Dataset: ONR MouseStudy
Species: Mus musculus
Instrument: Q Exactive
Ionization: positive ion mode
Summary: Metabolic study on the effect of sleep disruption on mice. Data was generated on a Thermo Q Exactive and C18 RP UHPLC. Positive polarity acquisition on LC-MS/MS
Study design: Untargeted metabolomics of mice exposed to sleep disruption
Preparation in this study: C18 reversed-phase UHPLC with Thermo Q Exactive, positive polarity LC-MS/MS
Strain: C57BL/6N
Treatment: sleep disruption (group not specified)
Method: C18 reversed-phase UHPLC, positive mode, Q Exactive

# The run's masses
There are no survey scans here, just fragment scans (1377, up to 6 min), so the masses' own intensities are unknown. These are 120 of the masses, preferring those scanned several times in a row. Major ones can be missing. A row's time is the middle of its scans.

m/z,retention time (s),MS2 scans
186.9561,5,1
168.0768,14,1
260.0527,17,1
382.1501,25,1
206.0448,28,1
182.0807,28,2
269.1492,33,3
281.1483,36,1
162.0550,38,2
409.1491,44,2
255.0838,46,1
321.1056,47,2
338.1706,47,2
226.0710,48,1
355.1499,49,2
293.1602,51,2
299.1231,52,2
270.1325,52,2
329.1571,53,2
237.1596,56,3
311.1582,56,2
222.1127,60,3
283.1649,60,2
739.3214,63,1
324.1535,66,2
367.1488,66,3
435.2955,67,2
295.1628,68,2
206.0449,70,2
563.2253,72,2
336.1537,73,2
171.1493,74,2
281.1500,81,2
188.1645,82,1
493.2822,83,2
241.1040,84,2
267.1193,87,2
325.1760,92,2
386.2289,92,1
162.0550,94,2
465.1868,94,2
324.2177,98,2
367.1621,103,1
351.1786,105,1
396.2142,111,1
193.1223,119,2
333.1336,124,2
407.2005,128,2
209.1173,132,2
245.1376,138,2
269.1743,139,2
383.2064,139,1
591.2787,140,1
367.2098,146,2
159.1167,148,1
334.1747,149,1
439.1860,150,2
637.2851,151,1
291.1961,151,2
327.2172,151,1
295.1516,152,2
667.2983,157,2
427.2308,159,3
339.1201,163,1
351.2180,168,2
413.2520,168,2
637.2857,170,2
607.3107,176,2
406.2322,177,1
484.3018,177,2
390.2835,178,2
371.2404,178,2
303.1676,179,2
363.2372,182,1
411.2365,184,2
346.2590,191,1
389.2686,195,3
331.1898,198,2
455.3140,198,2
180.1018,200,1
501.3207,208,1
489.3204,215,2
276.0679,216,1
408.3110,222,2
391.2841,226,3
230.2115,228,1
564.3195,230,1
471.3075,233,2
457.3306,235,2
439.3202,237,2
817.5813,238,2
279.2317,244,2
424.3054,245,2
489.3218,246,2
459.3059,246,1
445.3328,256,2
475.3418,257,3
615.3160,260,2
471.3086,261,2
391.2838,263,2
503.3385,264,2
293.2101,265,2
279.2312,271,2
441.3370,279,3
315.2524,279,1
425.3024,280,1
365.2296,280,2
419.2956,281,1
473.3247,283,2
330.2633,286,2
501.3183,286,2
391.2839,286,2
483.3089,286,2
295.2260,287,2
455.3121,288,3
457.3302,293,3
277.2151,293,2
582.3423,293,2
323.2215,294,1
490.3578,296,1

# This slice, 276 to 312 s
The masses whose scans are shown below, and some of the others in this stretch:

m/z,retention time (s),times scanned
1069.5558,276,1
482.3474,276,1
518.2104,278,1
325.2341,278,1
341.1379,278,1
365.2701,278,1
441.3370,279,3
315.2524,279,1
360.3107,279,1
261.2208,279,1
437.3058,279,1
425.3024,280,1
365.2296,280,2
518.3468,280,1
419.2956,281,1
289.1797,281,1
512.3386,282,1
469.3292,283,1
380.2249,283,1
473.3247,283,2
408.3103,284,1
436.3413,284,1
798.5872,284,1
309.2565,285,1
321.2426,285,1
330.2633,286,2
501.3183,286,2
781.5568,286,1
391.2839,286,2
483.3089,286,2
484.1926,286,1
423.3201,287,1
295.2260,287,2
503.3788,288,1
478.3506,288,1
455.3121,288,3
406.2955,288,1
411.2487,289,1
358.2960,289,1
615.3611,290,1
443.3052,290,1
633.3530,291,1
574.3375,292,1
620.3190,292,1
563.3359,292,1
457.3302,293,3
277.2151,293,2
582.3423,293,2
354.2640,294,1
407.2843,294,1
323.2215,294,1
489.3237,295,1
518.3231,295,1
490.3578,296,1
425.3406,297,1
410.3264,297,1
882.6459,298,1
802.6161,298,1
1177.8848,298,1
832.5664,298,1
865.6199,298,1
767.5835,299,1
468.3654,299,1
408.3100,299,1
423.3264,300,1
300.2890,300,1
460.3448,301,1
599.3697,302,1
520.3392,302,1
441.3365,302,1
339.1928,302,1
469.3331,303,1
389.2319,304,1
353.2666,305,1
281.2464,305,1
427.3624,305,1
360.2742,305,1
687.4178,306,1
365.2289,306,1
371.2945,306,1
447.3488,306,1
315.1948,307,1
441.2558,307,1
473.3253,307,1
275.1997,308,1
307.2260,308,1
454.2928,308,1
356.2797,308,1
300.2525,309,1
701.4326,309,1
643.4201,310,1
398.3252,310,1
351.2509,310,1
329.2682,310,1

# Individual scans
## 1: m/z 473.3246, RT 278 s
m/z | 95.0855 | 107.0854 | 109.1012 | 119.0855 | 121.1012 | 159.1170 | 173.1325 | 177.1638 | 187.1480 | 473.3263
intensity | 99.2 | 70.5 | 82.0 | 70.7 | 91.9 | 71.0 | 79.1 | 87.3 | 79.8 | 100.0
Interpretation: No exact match. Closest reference: Asiatic Acid, CC1CCC2(C(=O)O)CCC3(C)C(=CCC4C5(C)CC(O)C(O)C(C)(CO)C5CCC43C)C2C1C ([M+H-H2O]+ 471.3469), shifted by +1.9793 (+O -CH2). (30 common, 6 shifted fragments) That gives C29H45O5+. The scaffold is a hypothesis.
Peak formulas, by exact mass: m/z 95.0855 C7H11+; m/z 107.0854 C8H11+; m/z 109.1012 C8H13+; m/z 119.0855 C9H11+; m/z 159.1170 C12H15+; m/z 173.1325 C13H17+; m/z 177.1638 C13H21+; m/z 187.1480 C14H19+; m/z 473.3263 C29H45O5+ (precursor)

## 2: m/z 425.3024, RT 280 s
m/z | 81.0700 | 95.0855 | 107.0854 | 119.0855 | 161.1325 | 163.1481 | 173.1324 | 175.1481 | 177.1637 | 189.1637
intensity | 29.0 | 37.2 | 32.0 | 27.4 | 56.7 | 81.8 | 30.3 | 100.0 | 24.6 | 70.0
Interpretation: The ion is C28H41O3+.
Peak formulas, by exact mass: m/z 81.0700 C6H9+; m/z 95.0855 C7H11+; m/z 107.0854 C8H11+; m/z 119.0855 C9H11+; m/z 161.1325 C12H17+; m/z 163.1481 C12H19+; m/z 173.1324 C13H17+; m/z 175.1481 C13H19+; m/z 177.1637 C13H21+; m/z 189.1637 C14H21+

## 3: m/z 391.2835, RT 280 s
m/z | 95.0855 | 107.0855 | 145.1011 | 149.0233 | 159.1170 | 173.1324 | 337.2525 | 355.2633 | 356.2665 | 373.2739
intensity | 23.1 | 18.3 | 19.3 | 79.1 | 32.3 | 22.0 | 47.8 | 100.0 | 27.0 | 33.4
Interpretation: The ion is C24H39O4+. Likely class: Steroids and steroid derivatives.
Peak formulas, by exact mass: m/z 95.0855 C7H11+; m/z 107.0855 C8H11+; m/z 145.1011 C11H13+; m/z 149.0233 C8H5O3+; m/z 159.1170 C12H15+; m/z 173.1324 C13H17+; m/z 337.2525 C24H33O+; m/z 355.2633 C24H35O2+; m/z 373.2739 C24H37O3+

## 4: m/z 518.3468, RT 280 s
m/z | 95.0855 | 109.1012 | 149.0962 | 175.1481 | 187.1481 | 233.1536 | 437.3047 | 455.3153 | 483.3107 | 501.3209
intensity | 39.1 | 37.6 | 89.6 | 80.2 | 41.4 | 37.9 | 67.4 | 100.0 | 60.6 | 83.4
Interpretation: C30H48NO6+; most likely C30H44O6 as [M+NH4]+. No structure assigned.
Peak formulas, by exact mass: m/z 95.0855 C7H11+; m/z 109.1012 C8H13+; m/z 149.0962 C10H13O+; m/z 175.1481 C13H19+; m/z 187.1481 C14H19+; m/z 233.1536 C15H21O2+; m/z 437.3047 C29H41O3+; m/z 455.3153 C29H43O4+; m/z 483.3107 C30H43O5+; m/z 501.3209 C30H45O6+

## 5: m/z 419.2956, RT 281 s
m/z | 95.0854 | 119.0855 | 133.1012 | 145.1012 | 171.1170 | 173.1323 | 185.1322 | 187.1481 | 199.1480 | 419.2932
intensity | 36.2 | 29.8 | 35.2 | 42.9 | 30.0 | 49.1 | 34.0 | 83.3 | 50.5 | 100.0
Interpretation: The ion is C29H39O2+.
Peak formulas, by exact mass: m/z 95.0854 C7H11+; m/z 119.0855 C9H11+; m/z 145.1012 C11H13+; m/z 171.1170 C13H15+; m/z 173.1323 C13H17+; m/z 185.1322 C14H17+; m/z 187.1481 C14H19+; m/z 199.1480 C15H19+; m/z 419.2932 C29H39O2+ (precursor)

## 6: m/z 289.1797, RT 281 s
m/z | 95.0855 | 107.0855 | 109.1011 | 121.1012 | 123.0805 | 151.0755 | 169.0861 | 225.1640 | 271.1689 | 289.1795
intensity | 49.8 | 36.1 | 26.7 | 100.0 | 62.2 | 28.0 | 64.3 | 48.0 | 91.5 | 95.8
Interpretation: The ion is C18H25O3+.
Peak formulas, by exact mass: m/z 95.0855 C7H11+; m/z 107.0855 C8H11+; m/z 109.1011 C8H13+; m/z 123.0805 C8H11O+; m/z 151.0755 C9H11O2+; m/z 169.0861 C9H13O3+; m/z 225.1640 C17H21+; m/z 271.1689 C18H23O2+; m/z 289.1795 C18H25O3+ (precursor)

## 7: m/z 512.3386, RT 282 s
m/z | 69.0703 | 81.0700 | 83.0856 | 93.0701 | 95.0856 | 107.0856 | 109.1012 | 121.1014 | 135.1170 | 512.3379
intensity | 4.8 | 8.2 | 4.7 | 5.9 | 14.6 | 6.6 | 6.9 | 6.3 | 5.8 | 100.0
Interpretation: Small ions: 135.1170 C10H15+, 109.1012 C8H13+, 107.0856 C8H11+, 95.0856 C7H11+, 93.0701 C7H9+, 83.0856 C6H11+, 81.0700 C6H9+, 69.0703 C5H9+. Tentative formulas, best first: C31H46NO5+ 0.19.

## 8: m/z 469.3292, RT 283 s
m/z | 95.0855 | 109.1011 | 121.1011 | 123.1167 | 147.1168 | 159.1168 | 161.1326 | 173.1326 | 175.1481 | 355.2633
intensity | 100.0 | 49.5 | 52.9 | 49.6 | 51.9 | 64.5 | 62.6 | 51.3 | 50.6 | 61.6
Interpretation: The ion is C30H45O4+. This scan alone may not settle the call.
Peak formulas, by exact mass: m/z 95.0855 C7H11+; m/z 109.1011 C8H13+; m/z 123.1167 C9H15+; m/z 147.1168 C11H15+; m/z 159.1168 C12H15+; m/z 161.1326 C12H17+; m/z 173.1326 C13H17+; m/z 175.1481 C13H19+; m/z 355.2633 C24H35O2+

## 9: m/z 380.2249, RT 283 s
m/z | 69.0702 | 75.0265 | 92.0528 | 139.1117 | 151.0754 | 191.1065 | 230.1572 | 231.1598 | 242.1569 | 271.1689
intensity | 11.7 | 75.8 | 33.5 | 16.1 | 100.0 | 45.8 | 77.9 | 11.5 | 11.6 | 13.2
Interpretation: C21H34NO3S+; most likely C21H33NO3S as [M+H]+. No structure assigned.
Possible structures for C21H33NO3S [M+H]+ (probability): CSCCNC(=O)C(C)CCCC1(C)CCc2cc(O)c(C)c(C)c2O1 (in silico): 21%; none of these: 79%
Peak formulas, by exact mass: m/z 69.0702 C5H9+; m/z 75.0265 C3H7S+; m/z 92.0528 C3H10NS+; m/z 139.1117 C9H15O+; m/z 151.0754 C9H11O2+; m/z 191.1065 C12H15O2+; m/z 230.1572 C12H24NOS+; m/z 242.1569 C13H24NOS+; m/z 271.1689 C18H23O2+

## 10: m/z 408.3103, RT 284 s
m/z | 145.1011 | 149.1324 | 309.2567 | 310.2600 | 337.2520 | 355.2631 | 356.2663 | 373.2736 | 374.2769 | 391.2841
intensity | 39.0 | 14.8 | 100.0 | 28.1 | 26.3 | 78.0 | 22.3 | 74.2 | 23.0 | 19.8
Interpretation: Formula C24H38O4, ion [M+NH4]+. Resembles 12-Ketolithocholic acid (CC(CCC(=O)O)C1CCC2C3CCC4CC(O)CCC4(C)C3CC(=O)C12C) but not peak for peak; possibly an isomer.
Peak formulas, by exact mass: m/z 145.1011 C11H13+; m/z 149.1324 C11H17+; m/z 309.2567 C23H33+; m/z 337.2520 C24H33O+; m/z 355.2631 C24H35O2+; m/z 373.2736 C24H37O3+; m/z 391.2841 C24H39O4+

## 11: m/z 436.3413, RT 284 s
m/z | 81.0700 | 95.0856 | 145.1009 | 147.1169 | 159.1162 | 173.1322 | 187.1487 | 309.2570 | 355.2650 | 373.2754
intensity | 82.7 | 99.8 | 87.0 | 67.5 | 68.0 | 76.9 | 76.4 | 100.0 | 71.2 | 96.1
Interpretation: The ion is C26H46NO4+.
Peak formulas, by exact mass: m/z 81.0700 C6H9+; m/z 95.0856 C7H11+; m/z 145.1009 C11H13+; m/z 147.1169 C11H15+; m/z 159.1162 C12H15+; m/z 173.1322 C13H17+; m/z 187.1487 C14H19+; m/z 309.2570 C23H33+; m/z 355.2650 C24H35O2+; m/z 373.2754 C24H37O3+

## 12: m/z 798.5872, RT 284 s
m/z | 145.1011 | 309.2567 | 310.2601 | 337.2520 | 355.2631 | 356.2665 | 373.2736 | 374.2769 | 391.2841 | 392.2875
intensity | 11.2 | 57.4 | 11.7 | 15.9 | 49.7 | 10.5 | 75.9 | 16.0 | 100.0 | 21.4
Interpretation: Elutes with scan 10, and together they fit one molecule, C24H38O4, as [M+NH4]+ there and [2M+NH4]+ here. Likely 12-Ketolithocholic acid, CC(CCC(=O)O)C1CCC2C3CCC4CC(O)CCC4(C)C3CC(=O)C12C or a close isomer (C24H38O4, [2M+NH4]+). This ion alone may not settle the call.
Peak formulas, by exact mass: m/z 145.1011 C11H13+; m/z 309.2567 C23H33+; m/z 337.2520 C24H33O+; m/z 355.2631 C24H35O2+; m/z 373.2736 C24H37O3+; m/z 391.2841 C24H39O4+

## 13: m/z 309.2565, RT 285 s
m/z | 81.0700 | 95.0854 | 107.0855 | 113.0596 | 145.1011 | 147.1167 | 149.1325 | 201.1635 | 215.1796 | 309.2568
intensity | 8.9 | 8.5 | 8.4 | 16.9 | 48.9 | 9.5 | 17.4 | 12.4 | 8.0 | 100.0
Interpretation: Tentative composition C23H33+. May be an in-source fragment.
Peak formulas, by exact mass: m/z 81.0700 C6H9+; m/z 95.0854 C7H11+; m/z 107.0855 C8H11+; m/z 145.1011 C11H13+; m/z 147.1167 C11H15+; m/z 149.1325 C11H17+; m/z 201.1635 C15H21+; m/z 215.1796 C16H23+; m/z 309.2568 C23H33+ (precursor)

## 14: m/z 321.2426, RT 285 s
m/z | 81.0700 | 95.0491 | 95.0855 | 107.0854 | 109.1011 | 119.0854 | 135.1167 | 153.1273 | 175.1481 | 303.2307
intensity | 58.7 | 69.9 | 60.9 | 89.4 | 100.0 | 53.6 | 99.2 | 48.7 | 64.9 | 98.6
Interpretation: C20H33O3+; most likely C20H32O3 as [M+H]+. No structure assigned.
Peak formulas, by exact mass: m/z 81.0700 C6H9+; m/z 95.0491 C6H7O+; m/z 95.0855 C7H11+; m/z 107.0854 C8H11+; m/z 109.1011 C8H13+; m/z 119.0854 C9H11+; m/z 135.1167 C10H15+; m/z 153.1273 C10H17O+; m/z 175.1481 C13H19+; m/z 303.2307 C20H31O2+

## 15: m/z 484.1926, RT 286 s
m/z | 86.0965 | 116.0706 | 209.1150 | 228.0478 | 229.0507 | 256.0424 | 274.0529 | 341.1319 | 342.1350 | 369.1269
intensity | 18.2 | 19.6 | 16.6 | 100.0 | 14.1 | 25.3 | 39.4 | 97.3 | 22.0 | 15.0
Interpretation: Small ions: 116.0706 C5H10NO2+, 86.0965 C5H12N+.

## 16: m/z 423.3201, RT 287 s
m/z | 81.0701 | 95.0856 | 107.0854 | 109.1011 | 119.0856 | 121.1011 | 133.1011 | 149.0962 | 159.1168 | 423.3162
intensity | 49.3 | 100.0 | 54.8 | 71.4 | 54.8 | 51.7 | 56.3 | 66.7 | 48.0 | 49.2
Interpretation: Tentative composition C24H43N2O4+. This scan alone may not settle the call.
Peak formulas, by exact mass: m/z 81.0701 C6H9+; m/z 95.0856 C7H11+; m/z 107.0854 C8H11+; m/z 109.1011 C8H13+; m/z 119.0856 C9H11+; m/z 149.0962 C10H13O+; m/z 159.1168 C12H15+

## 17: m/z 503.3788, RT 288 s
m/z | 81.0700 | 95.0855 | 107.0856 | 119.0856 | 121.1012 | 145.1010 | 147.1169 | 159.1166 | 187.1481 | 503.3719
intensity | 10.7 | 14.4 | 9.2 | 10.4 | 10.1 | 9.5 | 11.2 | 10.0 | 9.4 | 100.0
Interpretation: Small ions: 159.1166 C12H15+, 147.1169 C11H15+, 145.1010 C11H13+, 119.0856 C9H11+, 107.0856 C8H11+, 95.0855 C7H11+, 81.0700 C6H9+.

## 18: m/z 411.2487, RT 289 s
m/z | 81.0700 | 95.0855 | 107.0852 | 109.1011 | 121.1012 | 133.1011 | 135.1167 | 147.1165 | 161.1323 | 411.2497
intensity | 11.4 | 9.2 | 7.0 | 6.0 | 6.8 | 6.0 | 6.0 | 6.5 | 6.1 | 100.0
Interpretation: Small ions: 161.1323 C12H17+, 147.1165 C11H15+, 135.1167 C10H15+, 109.1011 C8H13+, 107.0852 C8H11+, 95.0855 C7H11+, 81.0700 C6H9+. Tentative formulas, best first: C21H35N2O6+ 0.33.

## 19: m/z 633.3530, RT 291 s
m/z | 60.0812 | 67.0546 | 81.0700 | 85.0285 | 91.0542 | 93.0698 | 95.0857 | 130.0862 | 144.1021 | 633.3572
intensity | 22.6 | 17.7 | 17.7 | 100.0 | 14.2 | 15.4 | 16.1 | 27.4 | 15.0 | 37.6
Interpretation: Small ions: 95.0857 C7H11+, 93.0698 C7H9+, 91.0542 C7H7+, 85.0285 C4H5O2+, 81.0700 C6H9+, 67.0546 C5H7+, 60.0812 C3H10N+.

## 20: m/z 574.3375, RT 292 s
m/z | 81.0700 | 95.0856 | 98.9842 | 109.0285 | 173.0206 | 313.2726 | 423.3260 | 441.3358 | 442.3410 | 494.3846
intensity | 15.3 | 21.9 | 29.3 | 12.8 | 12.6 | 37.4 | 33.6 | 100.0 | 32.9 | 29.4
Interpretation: Small ions: 95.0856 C7H11+, 81.0700 C6H9+.

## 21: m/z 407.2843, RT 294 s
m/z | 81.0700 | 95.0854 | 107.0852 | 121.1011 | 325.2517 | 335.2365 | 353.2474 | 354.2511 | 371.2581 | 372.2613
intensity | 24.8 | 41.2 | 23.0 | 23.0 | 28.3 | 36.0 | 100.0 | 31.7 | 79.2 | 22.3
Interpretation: Small ions: 107.0852 C8H11+, 95.0854 C7H11+, 81.0700 C6H9+.

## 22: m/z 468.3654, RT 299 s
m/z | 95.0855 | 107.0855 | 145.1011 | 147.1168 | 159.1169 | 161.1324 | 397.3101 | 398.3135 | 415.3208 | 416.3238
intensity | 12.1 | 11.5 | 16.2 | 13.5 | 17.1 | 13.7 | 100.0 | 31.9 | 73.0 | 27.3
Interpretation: C27H46O5, seen as [M+NH4]+. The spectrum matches trihydroxycholestanoic acid, CC(CCCC(C)C1CCC2C3C(O)CC4CC(O)CCC4(C)C3CC(O)C12C)C(=O)O (MSI level 2).
Peak formulas, by exact mass: m/z 95.0855 C7H11+; m/z 107.0855 C8H11+; m/z 145.1011 C11H13+; m/z 147.1168 C11H15+; m/z 159.1169 C12H15+; m/z 161.1324 C12H17+; m/z 397.3101 C27H41O2+; m/z 415.3208 C27H43O3+

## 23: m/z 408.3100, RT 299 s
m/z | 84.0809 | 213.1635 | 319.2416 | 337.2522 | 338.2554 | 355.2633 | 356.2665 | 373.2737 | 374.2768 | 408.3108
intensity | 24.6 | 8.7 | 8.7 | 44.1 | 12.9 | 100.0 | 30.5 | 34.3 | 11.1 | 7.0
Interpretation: The ion is C24H42NO4+.
Peak formulas, by exact mass: m/z 213.1635 C16H21+; m/z 319.2416 C24H31+; m/z 337.2522 C24H33O+; m/z 355.2633 C24H35O2+; m/z 373.2737 C24H37O3+; m/z 408.3108 C24H42NO4+ (precursor)

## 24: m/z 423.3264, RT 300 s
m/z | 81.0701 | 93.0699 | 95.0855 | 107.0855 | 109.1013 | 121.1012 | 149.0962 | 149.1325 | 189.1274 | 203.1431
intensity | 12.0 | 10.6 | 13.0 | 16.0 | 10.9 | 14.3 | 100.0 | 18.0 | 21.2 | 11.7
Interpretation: The ion is C29H43O2+. Likely class: Prenol lipids.
Peak formulas, by exact mass: m/z 81.0701 C6H9+; m/z 93.0699 C7H9+; m/z 95.0855 C7H11+; m/z 107.0855 C8H11+; m/z 109.1013 C8H13+; m/z 149.0962 C10H13O+; m/z 149.1325 C11H17+; m/z 189.1274 C13H17O+; m/z 203.1431 C14H19O+

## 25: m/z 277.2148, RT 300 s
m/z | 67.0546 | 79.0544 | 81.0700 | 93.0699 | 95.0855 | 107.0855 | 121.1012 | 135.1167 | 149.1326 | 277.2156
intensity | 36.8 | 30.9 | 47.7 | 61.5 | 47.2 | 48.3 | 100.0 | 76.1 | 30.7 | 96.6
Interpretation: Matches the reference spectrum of FA 18:3;O: C18H30O3, ion [M+H-H2O]+.
Peak formulas, by exact mass: m/z 67.0546 C5H7+; m/z 79.0544 C6H7+; m/z 81.0700 C6H9+; m/z 93.0699 C7H9+; m/z 95.0855 C7H11+; m/z 107.0855 C8H11+; m/z 135.1167 C10H15+; m/z 149.1326 C11H17+; m/z 277.2156 C18H29O2+ (precursor)

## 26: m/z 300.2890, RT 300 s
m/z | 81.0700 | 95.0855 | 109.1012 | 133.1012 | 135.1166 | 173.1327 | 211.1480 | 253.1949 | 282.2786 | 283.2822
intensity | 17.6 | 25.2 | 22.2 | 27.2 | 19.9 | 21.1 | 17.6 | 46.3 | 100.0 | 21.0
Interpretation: The ion is C18H38NO2+.
Peak formulas, by exact mass: m/z 81.0700 C6H9+; m/z 95.0855 C7H11+; m/z 109.1012 C8H13+; m/z 135.1166 C10H15+; m/z 282.2786 C18H36NO+

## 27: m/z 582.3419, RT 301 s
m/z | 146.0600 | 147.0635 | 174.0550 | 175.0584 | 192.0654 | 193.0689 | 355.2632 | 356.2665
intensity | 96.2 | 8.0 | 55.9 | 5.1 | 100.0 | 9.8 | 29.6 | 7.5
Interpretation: C34H48NO7+; most likely C34H47NO7 as [M+H]+. No structure assigned.
Possible structures for C34H47NO7 [M+H]+ (probability): CC(CCC(=O)O)C1CCC2C3C(O)CC4CC(OC(=O)CC5C(=O)Nc6ccccc65)CCC4(C)C3CC(O)C12C (in silico): 17%; none of these: 83%
Peak formulas, by exact mass: m/z 146.0600 C9H8NO+; m/z 174.0550 C10H8NO2+; m/z 192.0654 C10H10NO3+; m/z 355.2632 C24H35O2+

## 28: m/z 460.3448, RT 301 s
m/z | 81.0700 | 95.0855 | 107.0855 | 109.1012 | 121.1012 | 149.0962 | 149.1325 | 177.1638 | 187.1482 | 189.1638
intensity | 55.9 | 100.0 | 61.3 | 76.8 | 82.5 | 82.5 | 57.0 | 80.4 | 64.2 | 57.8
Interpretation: Tentative composition C28H46NO4+. This ion alone may not settle the call.
Peak formulas, by exact mass: m/z 81.0700 C6H9+; m/z 95.0855 C7H11+; m/z 107.0855 C8H11+; m/z 109.1012 C8H13+; m/z 149.0962 C10H13O+; m/z 149.1325 C11H17+; m/z 177.1638 C13H21+; m/z 187.1482 C14H19+; m/z 189.1638 C14H21+

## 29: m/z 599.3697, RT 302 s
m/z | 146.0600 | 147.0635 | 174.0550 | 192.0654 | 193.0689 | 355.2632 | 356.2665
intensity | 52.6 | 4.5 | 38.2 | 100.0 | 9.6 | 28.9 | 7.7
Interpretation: C34H51N2O7+; most likely C34H47NO7 as [M+NH4]+. No structure assigned.
Possible structures for C34H47NO7 [M+NH4]+ (probability): CC(CCC(=O)O)C1CCC2C3C(O)CC4CC(OC(=O)CC5C(=O)Nc6ccccc65)CCC4(C)C3CC(O)C12C (in silico): 15%; none of these: 85%
Peak formulas, by exact mass: m/z 146.0600 C9H8NO+; m/z 174.0550 C10H8NO2+; m/z 192.0654 C10H10NO3+; m/z 355.2632 C24H35O2+

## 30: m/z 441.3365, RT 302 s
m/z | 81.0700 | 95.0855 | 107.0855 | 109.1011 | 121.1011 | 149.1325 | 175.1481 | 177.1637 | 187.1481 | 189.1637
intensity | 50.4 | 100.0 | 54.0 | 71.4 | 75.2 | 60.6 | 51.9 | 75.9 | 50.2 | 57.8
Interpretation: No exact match. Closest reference: Obeticholic acid, CCC1C(O)C2C3CCC(C(C)CCC(=O)O)C3(C)CCC2C2(C)CCC(O)CC12 ([M+H-2H2O]+ 385.3101), shifted by +56.0262 (+C3H4O). 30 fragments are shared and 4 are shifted. Ion formula C29H45O3+. The scaffold is a hypothesis.
Peak formulas, by exact mass: m/z 81.0700 C6H9+; m/z 95.0855 C7H11+; m/z 107.0855 C8H11+; m/z 109.1011 C8H13+; m/z 149.1325 C11H17+; m/z 175.1481 C13H19+; m/z 177.1637 C13H21+; m/z 187.1481 C14H19+; m/z 189.1637 C14H21+

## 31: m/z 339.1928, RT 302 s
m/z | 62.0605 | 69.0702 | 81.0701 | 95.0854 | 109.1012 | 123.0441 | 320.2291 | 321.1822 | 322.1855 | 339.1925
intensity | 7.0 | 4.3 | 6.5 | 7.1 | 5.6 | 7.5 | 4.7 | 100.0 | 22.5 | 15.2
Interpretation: [M+Na]+ of C20H28O3; best candidate, uncertain: CC(C)(O)c1ccc2c(c1)CCC1C(C)(C(=O)O)CCCC21C.
Possible structures for C20H28O3 [M+Na]+ (probability): CC(C)(O)c1ccc2c(c1)CCC1C(C)(C(=O)O)CCCC21C: 52%; CC(C)c1ccc2c(c1)C(O)CC1C(C)(C(=O)O)CCCC21C: 10%; CC(C)c1ccc2c(c1)CCC1C(C)(C(=O)O)CC(O)CC21C: 3%; none of these: 35%
Peak formulas, by exact mass: m/z 69.0702 C5H9+; m/z 81.0701 C6H9+; m/z 95.0854 C7H11+; m/z 109.1012 C8H13+; m/z 123.0441 C7H7O2+; m/z 321.1822 C20H26NaO2+; m/z 339.1925 C20H28NaO3+ (precursor)

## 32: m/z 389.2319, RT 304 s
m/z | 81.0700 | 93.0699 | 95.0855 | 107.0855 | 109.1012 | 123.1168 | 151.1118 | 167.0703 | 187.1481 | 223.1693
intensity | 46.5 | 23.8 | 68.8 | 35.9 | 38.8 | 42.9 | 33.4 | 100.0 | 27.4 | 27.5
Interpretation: The ion is C23H33O5+.
Peak formulas, by exact mass: m/z 81.0700 C6H9+; m/z 93.0699 C7H9+; m/z 95.0855 C7H11+; m/z 107.0855 C8H11+; m/z 109.1012 C8H13+; m/z 123.1168 C9H15+; m/z 151.1118 C10H15O+; m/z 167.0703 C9H11O3+; m/z 187.1481 C14H19+; m/z 223.1693 C14H23O2+

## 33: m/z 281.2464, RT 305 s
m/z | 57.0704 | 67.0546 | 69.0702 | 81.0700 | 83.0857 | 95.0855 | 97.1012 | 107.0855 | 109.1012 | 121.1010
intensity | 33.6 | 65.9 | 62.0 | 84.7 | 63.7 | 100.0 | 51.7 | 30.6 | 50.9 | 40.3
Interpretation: C18H32O2, seen as [M+H]+: FA 18:2.
Peak formulas, by exact mass: m/z 57.0704 C4H9+; m/z 67.0546 C5H7+; m/z 69.0702 C5H9+; m/z 81.0700 C6H9+; m/z 83.0857 C6H11+; m/z 95.0855 C7H11+; m/z 97.1012 C7H13+; m/z 107.0855 C8H11+; m/z 109.1012 C8H13+

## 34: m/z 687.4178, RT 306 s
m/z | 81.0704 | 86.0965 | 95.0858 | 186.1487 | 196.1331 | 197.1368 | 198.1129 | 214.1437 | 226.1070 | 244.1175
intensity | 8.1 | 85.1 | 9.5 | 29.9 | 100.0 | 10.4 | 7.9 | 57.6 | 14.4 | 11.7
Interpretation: C33H59N4O11+; most likely C33H55N3O11 as [M+NH4]+. No structure assigned.
Possible structures for C33H55N3O11 [M+NH4]+ (probability): CC(C)C1OC(=O)C(C(C)C)N(C)C(=O)C(C(C)C)OC(=O)C(C(C)C(=O)O)N(C)C(=O)C(C(C)C)OC(=O)C(C(C)C)N(C)C1=O (in silico): 20%; CC(C)C1OC(=O)C(C(C)C)N(C)C(=O)C(C(C)C)OC(=O)C(C(C)C)N(C)C(=O)C(C(C)C(=O)O)OC(=O)C(C(C)C)N(C)C1=O (in silico): 3%; none of these: 77%
Peak formulas, by exact mass: m/z 81.0704 C6H9+; m/z 86.0965 C5H12N+; m/z 95.0858 C7H11+; m/z 186.1487 C10H20NO2+; m/z 196.1331 C11H18NO2+; m/z 198.1129 C10H16NO3+; m/z 214.1437 C11H20NO3+; m/z 226.1070 C11H16NO4+; m/z 244.1175 C11H18NO5+

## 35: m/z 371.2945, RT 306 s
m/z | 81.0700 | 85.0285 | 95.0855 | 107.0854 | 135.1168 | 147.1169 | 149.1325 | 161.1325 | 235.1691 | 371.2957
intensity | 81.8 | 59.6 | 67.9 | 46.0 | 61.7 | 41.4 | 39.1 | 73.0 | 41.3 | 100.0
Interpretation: The ion is C25H39O2+. Likely class: Steroids and steroid derivatives.
Peak formulas, by exact mass: m/z 81.0700 C6H9+; m/z 85.0285 C4H5O2+; m/z 95.0855 C7H11+; m/z 107.0854 C8H11+; m/z 135.1168 C10H15+; m/z 147.1169 C11H15+; m/z 149.1325 C11H17+; m/z 161.1325 C12H17+; m/z 235.1691 C15H23O2+; m/z 371.2957 C25H39O2+ (precursor)

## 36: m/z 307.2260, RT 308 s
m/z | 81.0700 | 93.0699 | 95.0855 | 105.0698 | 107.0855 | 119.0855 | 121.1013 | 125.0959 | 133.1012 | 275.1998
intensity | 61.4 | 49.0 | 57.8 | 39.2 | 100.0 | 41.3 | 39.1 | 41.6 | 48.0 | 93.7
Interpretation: The ion is C19H31O3+.
Possible structures for C19H30O3 [M+H]+ (probability): CCC=CCC1C(=O)C=CC1CCCCCCCC(=O)OC: 10%; none of these: 90%
Peak formulas, by exact mass: m/z 81.0700 C6H9+; m/z 93.0699 C7H9+; m/z 95.0855 C7H11+; m/z 105.0698 C8H9+; m/z 107.0855 C8H11+; m/z 119.0855 C9H11+; m/z 125.0959 C8H13O+; m/z 275.1998 C18H27O2+

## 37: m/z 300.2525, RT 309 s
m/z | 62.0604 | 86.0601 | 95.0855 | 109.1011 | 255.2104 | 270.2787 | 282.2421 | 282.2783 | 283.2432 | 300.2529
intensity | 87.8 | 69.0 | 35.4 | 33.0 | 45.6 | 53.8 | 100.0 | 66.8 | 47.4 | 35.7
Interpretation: Formula only (level 4): C17H33NO3, [M+H]+.
Peak formulas, by exact mass: m/z 62.0604 C2H8NO+; m/z 86.0601 C4H8NO+; m/z 95.0855 C7H11+; m/z 109.1011 C8H13+; m/z 282.2421 C17H32NO2+; m/z 300.2529 C17H34NO3+ (precursor)

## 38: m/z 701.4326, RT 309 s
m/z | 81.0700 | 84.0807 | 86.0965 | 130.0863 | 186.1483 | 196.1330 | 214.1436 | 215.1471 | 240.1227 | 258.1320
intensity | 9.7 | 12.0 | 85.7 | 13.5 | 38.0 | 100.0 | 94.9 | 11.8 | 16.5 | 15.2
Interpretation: C34H61N4O11+; most likely C34H57N3O11 as [M+NH4]+. No structure assigned.
Possible structures for C34H57N3O11 [M+NH4]+ (probability): CCC(C(=O)O)C1C(=O)OC(C(C)C)C(=O)N(C)C(C(C)C)C(=O)OC(C(C)C)C(=O)N(C)C(C(C)C)C(=O)OC(C(C)C)C(=O)N1C (in silico): 6%; CC(C)C1OC(=O)C(C(C)C)N(C)C(=O)C(C(C)C)OC(=O)C(C(C)CC(=O)O)N(C)C(=O)C(C(C)C)OC(=O)C(C(C)C)N(C)C1=O (in silico): 4%; CCC(C(=O)O)C1OC(=O)C(C(C)C)N(C)C(=O)C(C(C)C)OC(=O)C(C(C)C)N(C)C(=O)C(C(C)C)OC(=O)C(C(C)C)N(C)C1=O (in silico): 3%; none of these: 87%
Peak formulas, by exact mass: m/z 81.0700 C6H9+; m/z 84.0807 C5H10N+; m/z 86.0965 C5H12N+; m/z 130.0863 C6H12NO2+; m/z 186.1483 C10H20NO2+; m/z 196.1330 C11H18NO2+; m/z 214.1436 C11H20NO3+; m/z 240.1227 C12H18NO4+

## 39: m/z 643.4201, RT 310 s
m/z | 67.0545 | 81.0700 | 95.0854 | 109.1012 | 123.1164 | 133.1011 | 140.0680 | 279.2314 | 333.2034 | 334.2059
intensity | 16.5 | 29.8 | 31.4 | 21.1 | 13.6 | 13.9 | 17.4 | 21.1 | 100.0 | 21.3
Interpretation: Tentative composition C38H59O8+.
Peak formulas, by exact mass: m/z 67.0545 C5H7+; m/z 81.0700 C6H9+; m/z 95.0854 C7H11+; m/z 109.1012 C8H13+; m/z 123.1164 C9H15+; m/z 279.2314 C18H31O2+

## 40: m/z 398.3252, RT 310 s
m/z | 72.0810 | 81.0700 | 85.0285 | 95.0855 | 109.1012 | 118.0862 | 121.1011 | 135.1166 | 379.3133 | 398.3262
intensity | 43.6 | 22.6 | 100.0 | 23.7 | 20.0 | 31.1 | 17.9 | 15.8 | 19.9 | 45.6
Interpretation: Tentative composition C23H44NO4+.
Peak formulas, by exact mass: m/z 72.0810 C4H10N+; m/z 81.0700 C6H9+; m/z 85.0285 C4H5O2+; m/z 95.0855 C7H11+; m/z 109.1012 C8H13+; m/z 118.0862 C5H12NO2+; m/z 135.1166 C10H15+; m/z 398.3262 C23H44NO4+ (precursor)

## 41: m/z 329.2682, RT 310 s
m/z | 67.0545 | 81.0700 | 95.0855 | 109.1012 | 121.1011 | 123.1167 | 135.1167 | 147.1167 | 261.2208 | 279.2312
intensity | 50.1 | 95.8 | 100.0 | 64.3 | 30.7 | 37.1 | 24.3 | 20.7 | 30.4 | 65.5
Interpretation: C19H37O4+; most likely C19H36O4 as [M+H]+. No structure assigned.
Peak formulas, by exact mass: m/z 67.0545 C5H7+; m/z 81.0700 C6H9+; m/z 95.0855 C7H11+; m/z 109.1012 C8H13+; m/z 123.1167 C9H15+; m/z 135.1167 C10H15+; m/z 147.1167 C11H15+; m/z 261.2208 C18H29O+; m/z 279.2312 C18H31O2+

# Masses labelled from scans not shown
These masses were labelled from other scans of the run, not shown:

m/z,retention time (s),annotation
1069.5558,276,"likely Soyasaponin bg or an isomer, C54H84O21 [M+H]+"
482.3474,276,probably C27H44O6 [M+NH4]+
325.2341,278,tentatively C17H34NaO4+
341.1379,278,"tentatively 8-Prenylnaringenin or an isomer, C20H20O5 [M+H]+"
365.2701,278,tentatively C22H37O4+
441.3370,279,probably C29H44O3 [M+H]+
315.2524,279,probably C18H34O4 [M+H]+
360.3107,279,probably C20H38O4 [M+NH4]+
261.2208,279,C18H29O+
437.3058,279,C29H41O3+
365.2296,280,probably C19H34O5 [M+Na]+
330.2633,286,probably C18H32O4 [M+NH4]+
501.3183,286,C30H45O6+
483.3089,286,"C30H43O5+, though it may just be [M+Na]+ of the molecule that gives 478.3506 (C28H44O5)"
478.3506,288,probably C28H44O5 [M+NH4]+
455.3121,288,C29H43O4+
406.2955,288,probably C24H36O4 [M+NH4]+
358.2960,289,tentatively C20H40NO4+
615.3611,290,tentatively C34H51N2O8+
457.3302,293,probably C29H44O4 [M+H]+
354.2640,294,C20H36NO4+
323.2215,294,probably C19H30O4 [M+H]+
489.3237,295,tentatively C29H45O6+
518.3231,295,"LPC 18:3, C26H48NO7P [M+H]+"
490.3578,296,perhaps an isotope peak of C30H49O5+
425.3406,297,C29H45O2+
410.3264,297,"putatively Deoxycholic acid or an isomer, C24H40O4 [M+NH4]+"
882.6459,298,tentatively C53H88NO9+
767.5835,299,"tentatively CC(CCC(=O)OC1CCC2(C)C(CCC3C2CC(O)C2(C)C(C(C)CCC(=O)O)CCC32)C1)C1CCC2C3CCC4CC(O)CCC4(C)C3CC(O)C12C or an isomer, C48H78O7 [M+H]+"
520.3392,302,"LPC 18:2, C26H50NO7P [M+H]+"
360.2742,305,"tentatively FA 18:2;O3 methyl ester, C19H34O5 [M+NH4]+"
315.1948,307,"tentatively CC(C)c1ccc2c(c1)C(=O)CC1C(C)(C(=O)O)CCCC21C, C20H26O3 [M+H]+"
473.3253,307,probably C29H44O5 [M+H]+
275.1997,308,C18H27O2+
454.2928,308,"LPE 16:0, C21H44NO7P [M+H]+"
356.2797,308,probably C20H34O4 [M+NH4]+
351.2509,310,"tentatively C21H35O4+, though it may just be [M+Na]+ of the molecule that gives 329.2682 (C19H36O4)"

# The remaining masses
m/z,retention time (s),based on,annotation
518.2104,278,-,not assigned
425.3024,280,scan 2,C28H41O3+
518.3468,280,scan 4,probably C30H44O6 [M+NH4]+
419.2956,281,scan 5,C29H39O2+
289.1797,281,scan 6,C18H25O3+
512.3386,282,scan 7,not assigned
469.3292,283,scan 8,probably C30H45O4+
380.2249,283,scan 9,probably C21H33NO3S [M+H]+
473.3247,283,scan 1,C29H45O5+
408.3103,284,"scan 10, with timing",probably [M+NH4]+ of the molecule that gives 798.5872 (likely 12-Ketolithocholic acid or an isomer)
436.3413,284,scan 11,C26H46NO4+
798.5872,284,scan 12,"likely 12-Ketolithocholic acid or an isomer, C24H38O4 [2M+NH4]+"
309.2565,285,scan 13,tentatively C23H33+
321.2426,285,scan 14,probably C20H32O3 [M+H]+
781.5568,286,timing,probably [2M+H]+ of the molecule that gives 798.5872 (likely 12-Ketolithocholic acid or an isomer)
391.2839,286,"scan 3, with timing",probably [M+H]+ of the molecule that gives 798.5872 (likely 12-Ketolithocholic acid or an isomer)
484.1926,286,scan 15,not assigned
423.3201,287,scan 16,tentatively C24H43N2O4+
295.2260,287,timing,probably [M+H-H2O]+ of the molecule that gives 330.2633 (C18H32O4)
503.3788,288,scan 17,not assigned
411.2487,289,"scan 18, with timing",probably [M+Na]+ of the molecule that gives 406.2955 (C24H36O4)
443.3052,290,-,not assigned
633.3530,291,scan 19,not assigned
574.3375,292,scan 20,not assigned
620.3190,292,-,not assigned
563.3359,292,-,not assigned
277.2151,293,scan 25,"putatively FA 18:3;O, C18H30O3 [M+H-H2O]+"
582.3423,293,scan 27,probably C34H47NO7 [M+H]+
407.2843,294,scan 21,not assigned
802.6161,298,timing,probably [2M+NH4]+ of the molecule that gives 410.3264 (putatively Deoxycholic acid or an isomer)
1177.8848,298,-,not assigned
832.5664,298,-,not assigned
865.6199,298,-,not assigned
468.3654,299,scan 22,"putatively trihydroxycholestanoic acid, C27H46O5 [M+NH4]+"
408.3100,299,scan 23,C24H42NO4+
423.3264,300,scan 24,C29H43O2+
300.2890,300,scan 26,C18H38NO2+
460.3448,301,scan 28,tentatively C28H46NO4+
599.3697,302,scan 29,probably C34H47NO7 [M+NH4]+
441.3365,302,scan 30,C29H45O3+
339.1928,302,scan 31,"tentatively CC(C)(O)c1ccc2c(c1)CCC1C(C)(C(=O)O)CCCC21C, C20H28O3 [M+Na]+"
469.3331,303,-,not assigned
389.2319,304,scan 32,C23H33O5+
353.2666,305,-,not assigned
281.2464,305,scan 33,"putatively FA 18:2, C18H32O2 [M+H]+"
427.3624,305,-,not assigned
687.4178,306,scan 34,probably C33H55N3O11 [M+NH4]+
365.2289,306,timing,probably [M+Na]+ of the molecule that gives 360.2742 (tentatively FA 18:2;O3 methyl ester)
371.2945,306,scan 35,C25H39O2+
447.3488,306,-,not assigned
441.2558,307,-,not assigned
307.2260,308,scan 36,C19H31O3+
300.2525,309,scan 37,probably C17H33NO3 [M+H]+
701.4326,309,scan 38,probably C34H57N3O11 [M+NH4]+
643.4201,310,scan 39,tentatively C38H59O8+
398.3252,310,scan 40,tentatively C23H44NO4+
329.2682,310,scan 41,probably C19H36O4 [M+H]+

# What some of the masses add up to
- At 284 s, 4 masses probably come from one molecule, likely 12-Ketolithocholic acid or an isomer (C24H38O4): 798.5872 [2M+NH4]+, 391.2839 [M+H]+, 408.3103 [M+NH4]+ and 781.5568 [2M+H]+.
- At 286 s, 2 masses probably come from one molecule, C18H32O4: 330.2633 [M+NH4]+ and 295.2260 [M+H-H2O]+.
- At 288 s, 2 masses probably come from one molecule, C24H36O4: 406.2955 [M+NH4]+ and 411.2487 [M+Na]+.
- At 297 s, 2 masses probably come from one molecule, putatively Deoxycholic acid or an isomer (C24H40O4): 410.3264 [M+NH4]+ and 802.6161 [2M+NH4]+.
- At 305 s, 2 masses probably come from one molecule, tentatively FA 18:2;O3 methyl ester (C19H34O5): 360.2742 [M+NH4]+ and 365.2289 [M+Na]+.